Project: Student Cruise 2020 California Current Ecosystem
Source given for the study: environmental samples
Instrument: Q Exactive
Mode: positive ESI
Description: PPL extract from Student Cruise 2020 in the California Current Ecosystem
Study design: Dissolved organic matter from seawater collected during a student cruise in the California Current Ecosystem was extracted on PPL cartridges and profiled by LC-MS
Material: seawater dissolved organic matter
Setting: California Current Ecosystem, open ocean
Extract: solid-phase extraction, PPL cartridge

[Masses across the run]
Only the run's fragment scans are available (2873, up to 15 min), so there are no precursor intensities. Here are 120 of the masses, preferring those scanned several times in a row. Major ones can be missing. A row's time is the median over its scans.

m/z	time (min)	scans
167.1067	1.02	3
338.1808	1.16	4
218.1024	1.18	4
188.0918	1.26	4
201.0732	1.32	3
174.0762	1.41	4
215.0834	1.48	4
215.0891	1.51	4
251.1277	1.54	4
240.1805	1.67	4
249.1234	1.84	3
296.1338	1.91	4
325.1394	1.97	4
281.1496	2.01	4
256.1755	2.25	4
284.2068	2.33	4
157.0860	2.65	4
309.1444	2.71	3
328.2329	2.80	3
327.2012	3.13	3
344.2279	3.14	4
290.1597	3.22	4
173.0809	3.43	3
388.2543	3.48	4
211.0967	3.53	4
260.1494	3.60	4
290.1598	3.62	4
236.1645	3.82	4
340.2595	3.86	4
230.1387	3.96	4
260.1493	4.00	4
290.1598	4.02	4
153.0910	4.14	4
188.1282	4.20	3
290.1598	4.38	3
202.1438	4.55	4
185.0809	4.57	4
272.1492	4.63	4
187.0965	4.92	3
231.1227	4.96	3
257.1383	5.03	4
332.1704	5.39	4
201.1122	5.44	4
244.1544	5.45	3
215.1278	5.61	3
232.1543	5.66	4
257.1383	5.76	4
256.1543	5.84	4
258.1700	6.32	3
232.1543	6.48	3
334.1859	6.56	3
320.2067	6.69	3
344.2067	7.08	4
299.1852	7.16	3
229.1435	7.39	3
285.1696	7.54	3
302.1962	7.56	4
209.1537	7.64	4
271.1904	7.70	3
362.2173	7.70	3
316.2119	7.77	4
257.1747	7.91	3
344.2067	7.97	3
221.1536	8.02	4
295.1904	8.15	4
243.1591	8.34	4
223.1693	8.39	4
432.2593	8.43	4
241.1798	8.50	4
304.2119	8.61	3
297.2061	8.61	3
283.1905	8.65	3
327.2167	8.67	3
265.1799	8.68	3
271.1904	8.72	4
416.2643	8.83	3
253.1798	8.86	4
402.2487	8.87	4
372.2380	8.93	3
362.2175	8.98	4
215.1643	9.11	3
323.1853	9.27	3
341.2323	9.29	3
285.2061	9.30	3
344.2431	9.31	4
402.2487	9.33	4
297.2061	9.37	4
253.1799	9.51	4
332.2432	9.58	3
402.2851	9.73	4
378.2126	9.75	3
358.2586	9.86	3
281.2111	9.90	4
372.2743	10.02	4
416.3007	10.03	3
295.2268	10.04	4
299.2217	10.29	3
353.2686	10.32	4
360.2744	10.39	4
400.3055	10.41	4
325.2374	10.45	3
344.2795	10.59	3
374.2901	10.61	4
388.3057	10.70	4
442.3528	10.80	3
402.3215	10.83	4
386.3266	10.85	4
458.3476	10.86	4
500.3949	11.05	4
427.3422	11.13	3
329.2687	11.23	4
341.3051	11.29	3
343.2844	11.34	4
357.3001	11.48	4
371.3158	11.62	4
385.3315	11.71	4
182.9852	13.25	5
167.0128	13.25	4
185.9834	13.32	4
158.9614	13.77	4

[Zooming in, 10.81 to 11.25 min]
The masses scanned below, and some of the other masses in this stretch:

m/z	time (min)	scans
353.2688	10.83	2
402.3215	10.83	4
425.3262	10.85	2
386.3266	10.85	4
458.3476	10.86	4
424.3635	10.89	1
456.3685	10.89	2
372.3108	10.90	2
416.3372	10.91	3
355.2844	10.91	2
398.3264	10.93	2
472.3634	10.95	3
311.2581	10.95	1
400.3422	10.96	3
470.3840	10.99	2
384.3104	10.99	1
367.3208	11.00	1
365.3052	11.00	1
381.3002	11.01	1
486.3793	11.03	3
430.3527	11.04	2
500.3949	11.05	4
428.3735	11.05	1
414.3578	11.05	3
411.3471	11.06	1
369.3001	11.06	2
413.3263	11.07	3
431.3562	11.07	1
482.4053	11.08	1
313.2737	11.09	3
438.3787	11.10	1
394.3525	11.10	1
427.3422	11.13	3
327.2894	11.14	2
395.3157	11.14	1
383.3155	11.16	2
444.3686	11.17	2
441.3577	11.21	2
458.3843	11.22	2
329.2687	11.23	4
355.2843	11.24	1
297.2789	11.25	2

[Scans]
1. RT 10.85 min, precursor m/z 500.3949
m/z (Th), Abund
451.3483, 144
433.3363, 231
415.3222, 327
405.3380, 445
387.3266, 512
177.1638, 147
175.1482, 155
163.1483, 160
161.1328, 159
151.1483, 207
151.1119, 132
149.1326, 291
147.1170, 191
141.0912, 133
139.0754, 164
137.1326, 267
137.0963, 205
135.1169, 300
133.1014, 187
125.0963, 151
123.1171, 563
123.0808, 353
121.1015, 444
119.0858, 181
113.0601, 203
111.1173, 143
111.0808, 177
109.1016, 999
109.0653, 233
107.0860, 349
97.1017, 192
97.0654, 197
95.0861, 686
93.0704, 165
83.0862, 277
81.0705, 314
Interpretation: Ion C28H54NO6+, likely [M+NH4]+ of C28H50O6; structure open. Estimated probability 0.97.
Peaks: 81.0705: C6H9+; 83.0862: C6H11+; 93.0704: C7H9+; 95.0861: C7H11+; 97.0654: C6H9O+; 97.1017: C7H13+; 107.0860: C8H11+; 109.0653: C7H9O+; 109.1016: C8H13+; 111.0808: C7H11O+; 111.1173: C8H15+; 113.0601: C6H9O2+; 119.0858: C9H11+; 137.1326: C10H17+; 139.0754: C8H11O2+; 141.0912: C8H13O2+; 147.1170: C11H15+; 149.1326: C11H17+; 151.1119: C10H15O+; 151.1483: C11H19+; 161.1328: C12H17+; 163.1483: C12H19+; 175.1482: C13H19+; 177.1638: C13H21+; 387.3266: C26H43O2+; 405.3380: C26H45O3+; 415.3222: C27H43O3+

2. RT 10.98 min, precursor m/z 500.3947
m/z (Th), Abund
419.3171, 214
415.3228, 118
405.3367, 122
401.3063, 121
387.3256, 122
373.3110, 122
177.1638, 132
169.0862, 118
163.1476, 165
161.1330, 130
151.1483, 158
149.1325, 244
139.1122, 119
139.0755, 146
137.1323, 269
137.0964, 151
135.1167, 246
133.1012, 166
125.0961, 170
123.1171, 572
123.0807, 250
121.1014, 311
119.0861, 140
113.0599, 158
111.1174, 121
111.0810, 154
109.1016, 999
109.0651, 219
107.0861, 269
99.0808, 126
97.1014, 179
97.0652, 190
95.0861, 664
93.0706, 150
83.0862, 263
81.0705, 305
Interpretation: Ion C28H54NO6+, likely [M+NH4]+ of C28H50O6; structure open. Estimated probability 0.99.
Peaks: 81.0705: C6H9+; 83.0862: C6H11+; 93.0706: C7H9+; 95.0861: C7H11+; 97.0652: C6H9O+; 97.1014: C7H13+; 99.0808: C6H11O+; 107.0861: C8H11+; 109.0651: C7H9O+; 109.1016: C8H13+; 111.0810: C7H11O+; 111.1174: C8H15+; 113.0599: C6H9O2+; 119.0861: C9H11+; 137.1323: C10H17+; 139.0755: C8H11O2+; 139.1122: C9H15O+; 149.1325: C11H17+; 151.1483: C11H19+; 161.1330: C12H17+; 169.0862: C9H13O3+; 177.1638: C13H21+; 373.3110: C25H41O2+; 401.3063: C26H41O3+; 405.3367: C26H45O3+; 415.3228: C27H43O3+; 419.3171: C26H43O4+

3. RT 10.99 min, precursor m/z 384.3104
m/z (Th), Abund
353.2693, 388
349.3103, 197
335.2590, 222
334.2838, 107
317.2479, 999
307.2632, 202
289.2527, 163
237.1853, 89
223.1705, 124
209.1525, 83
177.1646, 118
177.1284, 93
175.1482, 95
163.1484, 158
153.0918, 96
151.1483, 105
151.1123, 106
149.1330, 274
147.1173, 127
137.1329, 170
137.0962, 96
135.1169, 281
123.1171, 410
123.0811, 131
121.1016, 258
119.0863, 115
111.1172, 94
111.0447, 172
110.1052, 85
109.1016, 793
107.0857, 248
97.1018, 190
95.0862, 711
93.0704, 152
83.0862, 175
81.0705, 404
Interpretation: Best ion formula, uncertain: C22H42NO4+. Estimated probability 0.81.
Peaks: 81.0705: C6H9+; 83.0862: C6H11+; 93.0704: C7H9+; 95.0862: C7H11+; 97.1018: C7H13+; 107.0857: C8H11+; 109.1016: C8H13+; 111.0447: C6H7O2+; 111.1172: C8H15+; 119.0863: C9H11+; 137.1329: C10H17+; 147.1173: C11H15+; 149.1330: C11H17+; 151.1123: C10H15O+; 151.1483: C11H19+; 153.0918: C9H13O2+; 163.1484: C12H19+; 175.1482: C13H19+; 177.1284: C12H17O+; 177.1646: C13H21+; 223.1705: C14H23O2+; 237.1853: C15H25O2+; 289.2527: C20H33O+; 307.2632: C20H35O2+ (C2H7NO2 lost); 317.2479: C21H33O2+; 335.2590: C21H35O3+; 353.2693: C21H37O4+ (CH5N lost)

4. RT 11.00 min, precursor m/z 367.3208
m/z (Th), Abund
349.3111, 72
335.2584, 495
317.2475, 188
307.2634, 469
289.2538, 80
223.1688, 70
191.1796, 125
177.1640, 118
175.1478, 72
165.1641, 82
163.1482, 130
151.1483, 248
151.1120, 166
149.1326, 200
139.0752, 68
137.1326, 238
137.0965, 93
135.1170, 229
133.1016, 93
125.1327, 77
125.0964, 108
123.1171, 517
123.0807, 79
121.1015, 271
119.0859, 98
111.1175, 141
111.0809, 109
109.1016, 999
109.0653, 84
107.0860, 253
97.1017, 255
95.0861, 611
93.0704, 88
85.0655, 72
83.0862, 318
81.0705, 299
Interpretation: Ion formula C23H43O3+; adduct and structure open. Estimated probability 0.99.
Peaks: 81.0705: C6H9+; 83.0862: C6H11+; 85.0655: C5H9O+; 93.0704: C7H9+; 95.0861: C7H11+; 97.1017: C7H13+; 107.0860: C8H11+; 109.0653: C7H9O+; 109.1016: C8H13+; 111.0809: C7H11O+; 111.1175: C8H15+; 119.0859: C9H11+; 125.1327: C9H17+; 137.1326: C10H17+; 139.0752: C8H11O2+; 149.1326: C11H17+; 151.1120: C10H15O+; 151.1483: C11H19+; 163.1482: C12H19+; 165.1641: C12H21+; 175.1478: C13H19+; 177.1640: C13H21+; 191.1796: C14H23+; 289.2538: C20H33O+; 307.2634: C20H35O2+ (C3H8O lost); 349.3111: C23H41O2+ (H2O lost)

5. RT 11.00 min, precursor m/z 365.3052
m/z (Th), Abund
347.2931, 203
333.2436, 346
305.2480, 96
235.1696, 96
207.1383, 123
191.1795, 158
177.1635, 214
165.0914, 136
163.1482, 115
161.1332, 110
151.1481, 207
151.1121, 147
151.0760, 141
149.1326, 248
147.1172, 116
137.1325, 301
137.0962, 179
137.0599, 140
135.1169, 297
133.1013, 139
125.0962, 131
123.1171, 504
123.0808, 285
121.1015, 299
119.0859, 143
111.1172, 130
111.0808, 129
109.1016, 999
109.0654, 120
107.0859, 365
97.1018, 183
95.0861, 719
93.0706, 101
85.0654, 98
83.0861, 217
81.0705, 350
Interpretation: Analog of FA 20:2; mass difference +56.0262, +C3H4O. So [M+H]+ of C23H40O3. The formula is firmer than the structure.
Peaks: 81.0705: C6H9+; 83.0861: C6H11+; 85.0654: C5H9O+; 93.0706: C7H9+; 95.0861: C7H11+; 97.1018: C7H13+; 107.0859: C8H11+; 109.0654: C7H9O+; 109.1016: C8H13+; 111.0808: C7H11O+; 111.1172: C8H15+; 119.0859: C9H11+; 137.1325: C10H17+; 147.1172: C11H15+; 149.1326: C11H17+; 151.1121: C10H15O+; 151.1481: C11H19+; 161.1332: C12H17+; 163.1482: C12H19+; 165.0914: C10H13O2+; 177.1635: C13H21+; 191.1795: C14H23+; 207.1383: C13H19O2+

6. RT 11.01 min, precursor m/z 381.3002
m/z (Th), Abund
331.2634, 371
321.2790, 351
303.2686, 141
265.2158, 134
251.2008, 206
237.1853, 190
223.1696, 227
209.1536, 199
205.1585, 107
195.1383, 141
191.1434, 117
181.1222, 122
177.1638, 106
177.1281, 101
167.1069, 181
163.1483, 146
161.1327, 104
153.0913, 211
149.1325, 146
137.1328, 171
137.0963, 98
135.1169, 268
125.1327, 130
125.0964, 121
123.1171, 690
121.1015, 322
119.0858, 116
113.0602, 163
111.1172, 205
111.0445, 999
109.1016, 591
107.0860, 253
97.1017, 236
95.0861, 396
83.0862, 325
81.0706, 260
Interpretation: Ion formula C23H41O4+; adduct and structure open. Estimated probability 1.00.
Peaks: 81.0706: C6H9+; 83.0862: C6H11+; 95.0861: C7H11+; 97.1017: C7H13+; 107.0860: C8H11+; 109.1016: C8H13+; 111.0445: C6H7O2+; 111.1172: C8H15+; 113.0602: C6H9O2+; 119.0858: C9H11+; 125.1327: C9H17+; 137.1328: C10H17+; 149.1325: C11H17+; 153.0913: C9H13O2+; 161.1327: C12H17+; 163.1483: C12H19+; 167.1069: C10H15O2+; 177.1281: C12H17O+; 177.1638: C13H21+; 181.1222: C11H17O2+; 191.1434: C13H19O+; 195.1383: C12H19O2+; 205.1585: C14H21O+; 209.1536: C13H21O2+; 223.1696: C14H23O2+; 237.1853: C15H25O2+; 251.2008: C16H27O2+; 303.2686: C21H35O+ (C2H6O3 lost); 321.2790: C21H37O2+ (C2H4O2 lost); 331.2634: C22H35O2+

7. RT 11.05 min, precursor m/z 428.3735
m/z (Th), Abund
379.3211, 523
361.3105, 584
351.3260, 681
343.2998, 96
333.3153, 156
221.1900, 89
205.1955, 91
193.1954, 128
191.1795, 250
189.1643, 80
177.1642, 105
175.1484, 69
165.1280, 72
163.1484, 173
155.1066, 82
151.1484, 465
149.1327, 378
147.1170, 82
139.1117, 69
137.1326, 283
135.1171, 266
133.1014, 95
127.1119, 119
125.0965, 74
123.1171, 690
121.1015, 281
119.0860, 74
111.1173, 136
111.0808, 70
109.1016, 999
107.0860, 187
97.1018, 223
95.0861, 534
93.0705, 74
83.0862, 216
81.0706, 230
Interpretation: Ion formula C25H50NO4+; adduct and structure open. Estimated probability 1.00.
Peaks: 81.0706: C6H9+; 83.0862: C6H11+; 93.0705: C7H9+; 95.0861: C7H11+; 97.1018: C7H13+; 107.0860: C8H11+; 109.1016: C8H13+; 111.0808: C7H11O+; 111.1173: C8H15+; 119.0860: C9H11+; 127.1119: C8H15O+; 137.1326: C10H17+; 139.1117: C9H15O+; 147.1170: C11H15+; 149.1327: C11H17+; 151.1484: C11H19+; 155.1066: C9H15O2+; 163.1484: C12H19+; 165.1280: C11H17O+; 175.1484: C13H19+; 177.1642: C13H21+; 189.1643: C14H21+; 191.1795: C14H23+; 193.1954: C14H25+; 205.1955: C15H25+; 221.1900: C15H25O+; 333.3153: C23H41O+; 343.2998: C24H39O+; 351.3260: C23H43O2+ (C2H7NO2 lost); 361.3105: C24H41O2+; 379.3211: C24H43O3+

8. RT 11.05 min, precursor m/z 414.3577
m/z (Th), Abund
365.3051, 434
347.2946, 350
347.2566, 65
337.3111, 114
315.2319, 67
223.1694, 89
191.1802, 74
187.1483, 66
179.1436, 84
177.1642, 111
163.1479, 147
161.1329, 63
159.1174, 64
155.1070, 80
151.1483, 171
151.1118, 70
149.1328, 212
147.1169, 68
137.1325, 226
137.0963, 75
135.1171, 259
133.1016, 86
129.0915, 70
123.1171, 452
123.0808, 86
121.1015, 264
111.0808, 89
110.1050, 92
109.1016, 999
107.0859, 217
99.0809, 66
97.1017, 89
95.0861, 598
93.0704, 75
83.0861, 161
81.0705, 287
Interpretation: Ion C24H48NO4+, likely [M+NH4]+ of C24H44O4; structure open. Estimated probability 0.95.
Peaks: 81.0705: C6H9+; 83.0861: C6H11+; 93.0704: C7H9+; 95.0861: C7H11+; 97.1017: C7H13+; 99.0809: C6H11O+; 107.0859: C8H11+; 109.1016: C8H13+; 111.0808: C7H11O+; 129.0915: C7H13O2+; 137.1325: C10H17+; 147.1169: C11H15+; 149.1328: C11H17+; 151.1118: C10H15O+; 151.1483: C11H19+; 155.1070: C9H15O2+; 159.1174: C12H15+; 161.1329: C12H17+; 163.1479: C12H19+; 177.1642: C13H21+; 179.1436: C12H19O+; 187.1483: C14H19+; 191.1802: C14H23+; 223.1694: C14H23O2+; 337.3111: C22H41O2+ (C2H7NO2 lost); 347.2946: C23H39O2+

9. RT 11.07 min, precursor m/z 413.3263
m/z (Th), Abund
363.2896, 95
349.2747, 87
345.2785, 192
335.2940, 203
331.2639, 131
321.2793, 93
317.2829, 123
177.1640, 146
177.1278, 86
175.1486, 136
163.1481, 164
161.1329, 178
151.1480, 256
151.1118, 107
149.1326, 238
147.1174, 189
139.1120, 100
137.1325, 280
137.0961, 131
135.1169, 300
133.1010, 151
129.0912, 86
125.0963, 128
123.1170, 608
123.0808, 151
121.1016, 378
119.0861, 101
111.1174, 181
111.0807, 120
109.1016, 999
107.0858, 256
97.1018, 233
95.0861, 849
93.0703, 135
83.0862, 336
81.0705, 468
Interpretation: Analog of MG 18:2; mass difference +58.0419, +C3H6O. So [M+H]+ of C24H44O5. The link is tentative.
Peaks: 81.0705: C6H9+; 83.0862: C6H11+; 93.0703: C7H9+; 95.0861: C7H11+; 97.1018: C7H13+; 107.0858: C8H11+; 109.1016: C8H13+; 111.0807: C7H11O+; 111.1174: C8H15+; 119.0861: C9H11+; 137.1325: C10H17+; 139.1120: C9H15O+; 147.1174: C11H15+; 149.1326: C11H17+; 151.1118: C10H15O+; 151.1480: C11H19+; 161.1329: C12H17+; 163.1481: C12H19+; 175.1486: C13H19+; 177.1278: C12H17O+; 177.1640: C13H21+; 321.2793: C21H37O2+ (C3H8O3 lost)

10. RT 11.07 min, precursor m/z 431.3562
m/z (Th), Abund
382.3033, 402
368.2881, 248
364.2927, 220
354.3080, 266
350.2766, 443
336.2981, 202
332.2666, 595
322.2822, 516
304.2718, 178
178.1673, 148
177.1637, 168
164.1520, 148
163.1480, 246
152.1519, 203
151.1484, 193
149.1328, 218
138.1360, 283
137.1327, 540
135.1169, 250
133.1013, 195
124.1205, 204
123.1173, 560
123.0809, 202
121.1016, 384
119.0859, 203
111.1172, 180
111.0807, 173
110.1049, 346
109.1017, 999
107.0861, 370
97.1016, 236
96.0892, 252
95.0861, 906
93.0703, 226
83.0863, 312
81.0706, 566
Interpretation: Ion C24H48NO5+, likely [M+NH4]+ of C24H44O5; structure open. What was isolated is the M+1 isotope of that ion. Estimated probability 0.92.

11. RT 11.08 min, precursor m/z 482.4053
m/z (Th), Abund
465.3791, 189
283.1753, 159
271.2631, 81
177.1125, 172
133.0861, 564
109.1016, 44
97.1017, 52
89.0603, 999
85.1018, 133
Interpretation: Ion C25H56NO7+, likely [M+NH4]+ of C25H52O7; structure open. Estimated probability 0.98. Likely class: Organooxygen compounds.
Peaks: 85.1018: C6H13+; 97.1017: C7H13+; 109.1016: C8H13+; 283.1753: C12H27O7+; 465.3791: C25H53O7+ (NH3 lost)

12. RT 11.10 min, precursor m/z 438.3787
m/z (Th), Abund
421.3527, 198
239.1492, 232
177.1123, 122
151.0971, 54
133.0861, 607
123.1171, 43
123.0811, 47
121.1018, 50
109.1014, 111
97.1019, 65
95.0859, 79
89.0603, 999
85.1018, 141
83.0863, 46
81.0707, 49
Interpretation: Ion C23H52NO6+, likely [M+NH4]+ of C23H48O6; structure open. Estimated probability 0.95. Likely class: Organooxygen compounds.
Peaks: 81.0707: C6H9+; 83.0863: C6H11+; 85.1018: C6H13+; 95.0859: C7H11+; 97.1019: C7H13+; 109.1014: C8H13+; 151.0971: C6H15O4+; 239.1492: C10H23O6+; 421.3527: C23H49O6+ (NH3 lost)

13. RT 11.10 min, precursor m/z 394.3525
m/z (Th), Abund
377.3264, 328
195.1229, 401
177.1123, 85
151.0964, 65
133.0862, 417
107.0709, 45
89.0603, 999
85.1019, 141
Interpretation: Ion C21H48NO5+, likely [M+NH4]+ of C21H44O5; structure open. Estimated probability 0.94. Likely class: Organooxygen compounds.
Structure candidates for C21H44O5 [M+NH4]+, most likely first: 2-[2-[2-(2-tridecoxyethoxy)ethoxy]ethoxy]ethanol, CCCCCCCCCCCCCOCCOCCOCCOCCO, p=13%; 2-[2-[2-(2-tridecan-7-yloxyethoxy)ethoxy]ethoxy]ethanol, CCCCCCC(CCCCCC)OCCOCCOCCOCCO, p=6%; CCCCCCCCCCCC(C)OCCOCCOCCOCCO (in silico), p=4%; other, p=77%
Peaks: 85.1019: C6H13+; 107.0709: C4H11O3+; 151.0964: C6H15O4+; 195.1229: C8H19O5+; 377.3264: C21H45O5+ (NH3 lost)

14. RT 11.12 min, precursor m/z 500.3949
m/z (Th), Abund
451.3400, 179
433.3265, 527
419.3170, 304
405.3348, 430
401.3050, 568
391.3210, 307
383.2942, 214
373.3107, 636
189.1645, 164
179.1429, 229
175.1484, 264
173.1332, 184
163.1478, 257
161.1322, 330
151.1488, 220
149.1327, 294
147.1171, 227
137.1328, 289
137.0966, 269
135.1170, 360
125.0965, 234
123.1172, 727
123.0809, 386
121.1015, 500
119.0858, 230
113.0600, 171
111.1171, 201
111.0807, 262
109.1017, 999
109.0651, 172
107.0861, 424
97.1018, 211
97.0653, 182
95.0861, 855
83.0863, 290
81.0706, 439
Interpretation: Ion C28H54NO6+, likely [M+NH4]+ of C28H50O6; structure open. Estimated probability 0.97.
Peaks: 81.0706: C6H9+; 83.0863: C6H11+; 95.0861: C7H11+; 97.0653: C6H9O+; 97.1018: C7H13+; 107.0861: C8H11+; 109.0651: C7H9O+; 109.1017: C8H13+; 111.0807: C7H11O+; 111.1171: C8H15+; 113.0600: C6H9O2+; 119.0858: C9H11+; 137.1328: C10H17+; 147.1171: C11H15+; 149.1327: C11H17+; 151.1488: C11H19+; 161.1322: C12H17+; 163.1478: C12H19+; 173.1332: C13H17+; 175.1484: C13H19+; 179.1429: C12H19O+; 189.1645: C14H21+; 373.3107: C25H41O2+; 391.3210: C25H43O3+; 419.3170: C26H43O4+

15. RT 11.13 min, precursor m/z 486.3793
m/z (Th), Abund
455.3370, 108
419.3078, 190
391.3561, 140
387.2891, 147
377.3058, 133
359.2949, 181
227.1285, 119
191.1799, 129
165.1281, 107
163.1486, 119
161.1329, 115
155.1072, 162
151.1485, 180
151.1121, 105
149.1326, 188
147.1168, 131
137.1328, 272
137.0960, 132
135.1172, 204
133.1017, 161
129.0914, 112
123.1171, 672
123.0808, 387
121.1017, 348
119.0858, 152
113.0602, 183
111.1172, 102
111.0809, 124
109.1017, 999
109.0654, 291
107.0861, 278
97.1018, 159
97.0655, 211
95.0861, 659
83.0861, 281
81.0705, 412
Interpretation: Ion C27H52NO6+, likely [M+NH4]+ of C27H48O6; structure open. Estimated probability 0.92.
Peaks: 81.0705: C6H9+; 83.0861: C6H11+; 95.0861: C7H11+; 97.0655: C6H9O+; 97.1018: C7H13+; 107.0861: C8H11+; 109.0654: C7H9O+; 109.1017: C8H13+; 111.0809: C7H11O+; 111.1172: C8H15+; 113.0602: C6H9O2+; 119.0858: C9H11+; 129.0914: C7H13O2+; 137.1328: C10H17+; 147.1168: C11H15+; 149.1326: C11H17+; 151.1121: C10H15O+; 151.1485: C11H19+; 155.1072: C9H15O2+; 161.1329: C12H17+; 163.1486: C12H19+; 165.1281: C11H17O+; 191.1799: C14H23+; 227.1285: C12H19O4+; 359.2949: C24H39O2+; 377.3058: C24H41O3+; 455.3370: C26H47O6+ (CH5N lost)

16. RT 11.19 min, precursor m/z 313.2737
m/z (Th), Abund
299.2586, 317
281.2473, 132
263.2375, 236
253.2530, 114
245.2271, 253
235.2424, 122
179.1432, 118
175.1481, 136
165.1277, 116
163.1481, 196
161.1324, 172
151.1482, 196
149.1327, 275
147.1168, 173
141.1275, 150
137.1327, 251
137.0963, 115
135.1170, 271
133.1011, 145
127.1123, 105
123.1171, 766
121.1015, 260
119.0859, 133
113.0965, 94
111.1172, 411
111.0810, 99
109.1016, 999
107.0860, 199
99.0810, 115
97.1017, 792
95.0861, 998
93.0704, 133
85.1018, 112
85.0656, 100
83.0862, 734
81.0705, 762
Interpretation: Ion formula C19H37O3+; adduct and structure open. Estimated probability 1.00. Likely class: Fatty Acyls.
Peaks: 81.0705: C6H9+; 83.0862: C6H11+; 85.0656: C5H9O+; 85.1018: C6H13+; 93.0704: C7H9+; 95.0861: C7H11+; 97.1017: C7H13+; 99.0810: C6H11O+; 107.0860: C8H11+; 109.1016: C8H13+; 111.0810: C7H11O+; 111.1172: C8H15+; 113.0965: C7H13O+; 119.0859: C9H11+; 127.1123: C8H15O+; 137.1327: C10H17+; 141.1275: C9H17O+; 147.1168: C11H15+; 149.1327: C11H17+; 151.1482: C11H19+; 161.1324: C12H17+; 163.1481: C12H19+; 165.1277: C11H17O+; 235.2424: C17H31+ (C2H6O3 lost); 245.2271: C18H29+; 253.2530: C17H33O+ (C2H4O2 lost); 263.2375: C18H31O+; 299.2586: C18H35O3+ (CH2 lost)

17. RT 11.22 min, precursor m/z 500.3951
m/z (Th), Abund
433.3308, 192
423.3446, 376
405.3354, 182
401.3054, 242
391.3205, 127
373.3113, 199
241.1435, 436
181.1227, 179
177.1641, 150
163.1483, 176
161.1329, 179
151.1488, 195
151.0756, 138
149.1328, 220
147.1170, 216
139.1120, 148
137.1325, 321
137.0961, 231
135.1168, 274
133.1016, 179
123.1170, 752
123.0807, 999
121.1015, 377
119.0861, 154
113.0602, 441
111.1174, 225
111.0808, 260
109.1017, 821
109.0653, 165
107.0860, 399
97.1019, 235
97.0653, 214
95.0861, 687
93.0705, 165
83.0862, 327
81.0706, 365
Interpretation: Ion C28H54NO6+, likely [M+NH4]+ of C28H50O6; structure open. Estimated probability 0.96.
Peaks: 81.0706: C6H9+; 83.0862: C6H11+; 93.0705: C7H9+; 95.0861: C7H11+; 97.0653: C6H9O+; 97.1019: C7H13+; 107.0860: C8H11+; 109.0653: C7H9O+; 109.1017: C8H13+; 111.0808: C7H11O+; 111.1174: C8H15+; 113.0602: C6H9O2+; 119.0861: C9H11+; 137.1325: C10H17+; 139.1120: C9H15O+; 147.1170: C11H15+; 149.1328: C11H17+; 151.0756: C9H11O2+; 151.1488: C11H19+; 161.1329: C12H17+; 163.1483: C12H19+; 177.1641: C13H21+; 181.1227: C11H17O2+; 241.1435: C13H21O4+; 373.3113: C25H41O2+; 401.3054: C26H41O3+

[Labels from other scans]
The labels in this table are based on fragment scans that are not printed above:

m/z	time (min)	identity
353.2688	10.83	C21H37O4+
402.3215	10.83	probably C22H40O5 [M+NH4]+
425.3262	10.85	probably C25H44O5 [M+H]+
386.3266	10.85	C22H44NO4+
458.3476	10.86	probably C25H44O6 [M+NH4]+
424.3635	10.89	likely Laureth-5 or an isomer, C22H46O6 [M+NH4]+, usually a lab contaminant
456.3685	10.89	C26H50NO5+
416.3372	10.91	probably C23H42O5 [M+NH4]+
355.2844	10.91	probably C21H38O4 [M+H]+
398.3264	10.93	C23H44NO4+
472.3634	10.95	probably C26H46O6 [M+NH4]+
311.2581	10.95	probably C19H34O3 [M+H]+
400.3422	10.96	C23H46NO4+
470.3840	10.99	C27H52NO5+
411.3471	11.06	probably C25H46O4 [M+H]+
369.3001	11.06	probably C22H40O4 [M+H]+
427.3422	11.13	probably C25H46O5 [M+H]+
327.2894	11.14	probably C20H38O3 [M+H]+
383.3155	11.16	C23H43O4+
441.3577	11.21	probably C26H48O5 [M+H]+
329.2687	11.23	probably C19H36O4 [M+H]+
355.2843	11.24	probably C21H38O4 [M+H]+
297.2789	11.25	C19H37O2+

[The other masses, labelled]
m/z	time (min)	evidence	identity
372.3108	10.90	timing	probably [M+NH4]+ of the molecule that gives 355.2844 (C21H38O4)
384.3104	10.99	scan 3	tentatively C22H42NO4+
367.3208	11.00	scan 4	C23H43O3+
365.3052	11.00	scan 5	probably C23H40O3 [M+H]+
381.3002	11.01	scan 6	C23H41O4+
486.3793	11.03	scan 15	probably C27H48O6 [M+NH4]+
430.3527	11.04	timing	probably [M+NH4]+ of the molecule that gives 413.3263 (C24H44O5)
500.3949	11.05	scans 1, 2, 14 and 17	probably C28H50O6 [M+NH4]+
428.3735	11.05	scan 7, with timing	probably [M+NH4]+ of the molecule that gives 411.3471 (C25H46O4)
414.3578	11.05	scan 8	probably C24H44O4 [M+NH4]+
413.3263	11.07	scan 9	probably C24H44O5 [M+H]+
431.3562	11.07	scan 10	perhaps an isotope peak of C24H48NO5+
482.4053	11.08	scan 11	probably C25H52O7 [M+NH4]+
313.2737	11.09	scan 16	C19H37O3+
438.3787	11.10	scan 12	probably C23H48O6 [M+NH4]+
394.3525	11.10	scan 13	probably C21H44O5 [M+NH4]+
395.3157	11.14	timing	probably [M+H-H2O]+ of the molecule that gives 413.3263 (C24H44O5)
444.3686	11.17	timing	probably [M+NH4]+ of the molecule that gives 427.3422 (C25H46O5)
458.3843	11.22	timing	probably [M+NH4]+ of the molecule that gives 441.3577 (C26H48O5)

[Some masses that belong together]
- At 10.91 min, 2 masses probably come from one molecule, C21H38O4: 355.2844 [M+H]+ and 372.3108 [M+NH4]+.
- At 11.06 min, 2 masses probably come from one molecule, C25H46O4: 411.3471 [M+H]+ and 428.3735 [M+NH4]+.
- At 11.07 min, 3 masses probably come from one molecule, C24H44O5: 413.3263 [M+H]+, 430.3527 [M+NH4]+ and 395.3157 [M+H-H2O]+.
- At 11.13 min, 2 masses probably come from one molecule, C25H46O5: 427.3422 [M+H]+ and 444.3686 [M+NH4]+.
- At 11.21 min, 2 masses probably come from one molecule, C26H48O5: 441.3577 [M+H]+ and 458.3843 [M+NH4]+.